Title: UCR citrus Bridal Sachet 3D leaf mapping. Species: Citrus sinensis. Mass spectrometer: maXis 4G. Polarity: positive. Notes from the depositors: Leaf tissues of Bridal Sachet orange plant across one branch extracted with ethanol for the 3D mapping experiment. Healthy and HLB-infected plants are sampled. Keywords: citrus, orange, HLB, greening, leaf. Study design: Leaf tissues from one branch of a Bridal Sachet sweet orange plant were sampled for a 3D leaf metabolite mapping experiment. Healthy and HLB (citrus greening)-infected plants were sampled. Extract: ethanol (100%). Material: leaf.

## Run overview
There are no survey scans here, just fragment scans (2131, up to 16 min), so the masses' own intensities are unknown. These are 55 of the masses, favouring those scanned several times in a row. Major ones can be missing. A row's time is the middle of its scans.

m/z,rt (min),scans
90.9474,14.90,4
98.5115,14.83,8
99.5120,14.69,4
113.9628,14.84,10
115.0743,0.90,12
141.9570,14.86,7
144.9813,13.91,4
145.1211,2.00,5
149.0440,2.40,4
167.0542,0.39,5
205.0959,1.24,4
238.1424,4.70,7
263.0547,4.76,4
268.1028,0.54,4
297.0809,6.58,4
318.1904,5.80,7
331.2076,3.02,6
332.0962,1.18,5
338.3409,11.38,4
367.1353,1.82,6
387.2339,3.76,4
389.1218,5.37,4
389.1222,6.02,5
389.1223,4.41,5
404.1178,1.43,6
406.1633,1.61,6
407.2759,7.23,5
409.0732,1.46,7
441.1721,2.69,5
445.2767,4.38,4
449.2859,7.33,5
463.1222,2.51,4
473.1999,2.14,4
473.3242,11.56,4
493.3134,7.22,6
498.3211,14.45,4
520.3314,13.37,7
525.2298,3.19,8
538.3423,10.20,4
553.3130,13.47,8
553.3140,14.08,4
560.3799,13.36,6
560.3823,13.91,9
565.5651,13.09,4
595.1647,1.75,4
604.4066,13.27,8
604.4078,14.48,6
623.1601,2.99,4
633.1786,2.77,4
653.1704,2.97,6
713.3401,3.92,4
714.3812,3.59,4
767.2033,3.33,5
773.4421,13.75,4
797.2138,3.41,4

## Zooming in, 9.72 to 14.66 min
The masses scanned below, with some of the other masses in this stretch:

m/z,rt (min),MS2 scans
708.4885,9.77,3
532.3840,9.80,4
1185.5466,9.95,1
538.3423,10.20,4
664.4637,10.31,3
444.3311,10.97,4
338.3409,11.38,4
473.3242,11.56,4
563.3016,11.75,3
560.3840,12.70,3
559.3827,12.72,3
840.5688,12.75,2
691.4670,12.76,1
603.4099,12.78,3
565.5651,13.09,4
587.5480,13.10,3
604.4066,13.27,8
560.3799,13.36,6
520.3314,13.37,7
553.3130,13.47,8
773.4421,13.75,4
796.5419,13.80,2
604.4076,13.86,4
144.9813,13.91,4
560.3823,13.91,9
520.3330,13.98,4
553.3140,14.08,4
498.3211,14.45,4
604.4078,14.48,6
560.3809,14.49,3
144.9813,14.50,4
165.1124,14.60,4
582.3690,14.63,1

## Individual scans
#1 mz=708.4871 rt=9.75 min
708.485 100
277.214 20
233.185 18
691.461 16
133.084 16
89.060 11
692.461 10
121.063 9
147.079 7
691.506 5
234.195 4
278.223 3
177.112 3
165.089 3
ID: The ion is C36H70NO12+.
Annotated peaks: m/z 89.060 C4H9O2+; m/z 147.079 C10H11O+; m/z 165.089 C10H13O2+; m/z 177.112 C8H17O4+; m/z 277.214 C18H29O2+; m/z 691.461 C36H67O12+ (NH3 lost); m/z 692.461 C35H66NO12+ (CH4 lost); m/z 708.485 C36H70NO12+ (precursor)

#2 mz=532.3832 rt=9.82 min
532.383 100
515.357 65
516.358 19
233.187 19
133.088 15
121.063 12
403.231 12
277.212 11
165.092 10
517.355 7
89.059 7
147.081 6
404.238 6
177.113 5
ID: The ion is C28H54NO8+. Likely class: Benzene and substituted derivatives.
Annotated peaks: m/z 165.092 C10H13O2+; m/z 233.187 C16H25O+; m/z 403.231 C20H35O8+; m/z 515.357 C28H51O8+ (NH3 lost); m/z 532.383 C28H54NO8+ (precursor)

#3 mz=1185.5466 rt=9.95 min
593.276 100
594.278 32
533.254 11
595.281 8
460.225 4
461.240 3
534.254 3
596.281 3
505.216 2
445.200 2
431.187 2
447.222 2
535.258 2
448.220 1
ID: Tentative composition C70H73N8O10+. Much of the strong signal is not assigned to this ion.

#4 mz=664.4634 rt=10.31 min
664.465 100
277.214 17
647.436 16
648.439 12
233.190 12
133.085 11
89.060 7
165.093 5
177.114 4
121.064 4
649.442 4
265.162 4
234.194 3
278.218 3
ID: The ion is C34H66NO11+. Likely class: Benzene and substituted derivatives.
Annotated peaks: m/z 89.060 C4H9O2+; m/z 121.064 C8H9O+; m/z 133.085 C6H13O3+; m/z 233.190 C16H25O+; m/z 265.162 C12H25O6+; m/z 277.214 C18H29O2+; m/z 647.436 C34H63O11+ (NH3 lost); m/z 664.465 C34H66NO11+ (precursor)

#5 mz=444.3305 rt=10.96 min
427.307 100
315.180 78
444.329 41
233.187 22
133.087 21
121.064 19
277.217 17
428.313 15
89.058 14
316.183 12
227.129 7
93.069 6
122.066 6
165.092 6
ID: The ion is C24H46NO6+. Likely class: Benzene and substituted derivatives.
Annotated peaks: m/z 93.069 C7H9+; m/z 121.064 C8H9O+; m/z 227.129 C12H19O4+; m/z 315.180 C16H27O6+; m/z 427.307 C24H43O6+ (NH3 lost); m/z 444.329 C24H46NO6+ (precursor)

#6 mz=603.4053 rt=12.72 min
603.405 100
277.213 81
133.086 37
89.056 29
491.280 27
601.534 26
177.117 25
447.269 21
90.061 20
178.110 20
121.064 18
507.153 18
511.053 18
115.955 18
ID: Tentative composition C32H59O10+. This scan alone may not settle the call. Much of the strong signal is not assigned to this ion.

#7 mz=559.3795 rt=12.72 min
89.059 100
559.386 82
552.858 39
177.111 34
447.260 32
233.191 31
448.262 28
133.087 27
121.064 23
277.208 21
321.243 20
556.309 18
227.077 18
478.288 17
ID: Tentative composition C30H55O9+. This scan alone may not settle the call.
Candidates for C30H54O9 [M+H]+, with the chance of each: CCCCCCCCc1ccc(OCCOCCOCCOCCOCCOCCOCCOCCO)cc1: 7%; Anapoe-X-114, CC(C)(C)CC(C)(C)c1ccc(OCCOCCOCCOCCOCCOCCOCCOCCO)cc1: 7%; CCCCCCCCCCc1ccc(OC(O)COCCOCCOCCOCCOCCOCCO)cc1: 4%; something else: 82%
Annotated peaks: m/z 89.059 C4H9O2+; m/z 121.064 C8H9O+; m/z 177.111 C8H17O4+; m/z 227.077 C7H15O8+; m/z 233.191 C16H25O+; m/z 321.243 C20H33O3+; m/z 447.260 C22H39O9+; m/z 559.386 C30H55O9+ (precursor)

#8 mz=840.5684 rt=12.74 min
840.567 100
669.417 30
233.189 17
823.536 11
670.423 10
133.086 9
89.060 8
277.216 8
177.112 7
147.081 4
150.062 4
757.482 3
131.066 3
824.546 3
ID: C42H82NO15+; most likely C42H78O15 as [M+NH4]+. No structure assigned. This scan alone may not settle the call.
Candidates for C42H78O15 [M+NH4]+, with the chance of each: Triton X-100.14, CC(C)(C)CC(C)(C)c1ccc(OCCOCCOCCOCCOCCOCCOCCOCCOCCOCCOCCOCCOCCOCCO)cc1: 30%; CCCCCCCCc1ccc(OCCOCCOCCOCCOCCOCCOCCOCCOCCOCCOCCOCCOCCOCCO)cc1: 9%; something else: 61%
Annotated peaks: m/z 89.060 C4H9O2+; m/z 133.086 C6H13O3+; m/z 147.081 C10H11O+; m/z 177.112 C8H17O4+; m/z 233.189 C16H25O+; m/z 277.216 C18H29O2+; m/z 823.536 C42H79O15+ (NH3 lost); m/z 840.567 C42H82NO15+ (precursor)

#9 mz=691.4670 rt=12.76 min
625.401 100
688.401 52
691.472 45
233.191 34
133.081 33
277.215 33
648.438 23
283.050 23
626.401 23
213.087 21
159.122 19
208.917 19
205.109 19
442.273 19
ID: Tentative composition C36H67O12+. This scan alone may not settle the call.

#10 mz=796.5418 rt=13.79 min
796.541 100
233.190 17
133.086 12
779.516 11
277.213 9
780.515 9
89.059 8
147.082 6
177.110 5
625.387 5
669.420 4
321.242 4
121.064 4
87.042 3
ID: The ion is C40H78NO14+.
Annotated peaks: m/z 89.059 C4H9O2+; m/z 121.064 C8H9O+; m/z 133.086 C6H13O3+; m/z 177.110 C8H17O4+; m/z 233.190 C16H25O+; m/z 277.213 C18H29O2+; m/z 321.242 C20H33O3+; m/z 779.516 C40H75O14+ (NH3 lost); m/z 780.515 C39H74NO14+ (CH4 lost); m/z 796.541 C40H78NO14+ (precursor)

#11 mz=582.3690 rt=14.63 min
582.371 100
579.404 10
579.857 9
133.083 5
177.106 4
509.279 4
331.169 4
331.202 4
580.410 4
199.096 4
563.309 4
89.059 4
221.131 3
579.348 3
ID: By mass alone: 89.059 C4H9O2+. Often a marker: 89.059 (polyethylene glycol unit); isomers are possible. No formula scored well. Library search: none.

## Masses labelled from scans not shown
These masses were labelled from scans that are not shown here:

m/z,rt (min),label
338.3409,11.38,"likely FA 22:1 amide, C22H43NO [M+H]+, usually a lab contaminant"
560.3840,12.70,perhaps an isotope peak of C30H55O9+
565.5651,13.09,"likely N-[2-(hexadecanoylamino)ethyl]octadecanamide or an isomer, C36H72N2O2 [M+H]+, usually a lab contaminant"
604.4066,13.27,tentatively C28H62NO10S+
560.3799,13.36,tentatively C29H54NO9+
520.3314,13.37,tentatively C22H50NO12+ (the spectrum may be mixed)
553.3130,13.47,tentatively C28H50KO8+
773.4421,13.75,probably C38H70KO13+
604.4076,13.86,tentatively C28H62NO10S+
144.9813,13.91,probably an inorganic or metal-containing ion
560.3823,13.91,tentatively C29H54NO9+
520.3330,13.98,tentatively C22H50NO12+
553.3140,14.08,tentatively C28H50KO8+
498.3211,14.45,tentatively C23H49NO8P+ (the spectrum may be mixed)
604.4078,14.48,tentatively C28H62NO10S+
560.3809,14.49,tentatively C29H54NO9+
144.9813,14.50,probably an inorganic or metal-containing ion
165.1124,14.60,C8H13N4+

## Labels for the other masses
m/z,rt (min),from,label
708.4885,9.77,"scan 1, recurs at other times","C36H70NO12+ (perhaps background, or a peak's tail)"
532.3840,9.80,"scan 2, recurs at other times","C28H54NO8+ (perhaps background, or a peak's tail)"
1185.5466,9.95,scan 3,tentatively C70H73N8O10+ (the spectrum may be mixed)
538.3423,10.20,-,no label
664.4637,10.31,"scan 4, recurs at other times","C34H66NO11+ (perhaps background, or a peak's tail)"
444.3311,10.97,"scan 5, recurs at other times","C24H46NO6+ (perhaps background, or a peak's tail)"
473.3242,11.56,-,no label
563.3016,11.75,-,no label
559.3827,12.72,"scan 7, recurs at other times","tentatively C30H55O9+ (perhaps background, or a peak's tail)"
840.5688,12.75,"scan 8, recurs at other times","probably C42H78O15 [M+NH4]+ (perhaps background, or a peak's tail)"
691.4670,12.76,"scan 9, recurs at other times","tentatively C36H67O12+ (perhaps background, or a peak's tail)"
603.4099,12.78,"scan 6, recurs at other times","tentatively C32H59O10+ (the spectrum may be mixed) (perhaps background, or a peak's tail)"
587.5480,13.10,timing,"probably [M+Na]+ of the molecule that gives 565.5651 (likely N-[2-(hexadecanoylamino)ethyl]octadecanamide or an isomer), usually a lab contaminant"
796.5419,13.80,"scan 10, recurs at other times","C40H78NO14+ (perhaps background, or a peak's tail)"
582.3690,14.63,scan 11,no label

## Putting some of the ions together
- At 13.09 min, 2 masses probably come from one molecule, likely N-[2-(hexadecanoylamino)ethyl]octadecanamide or an isomer (C36H72N2O2), usually a lab contaminant: 565.5651 [M+H]+ and 587.5480 [M+Na]+.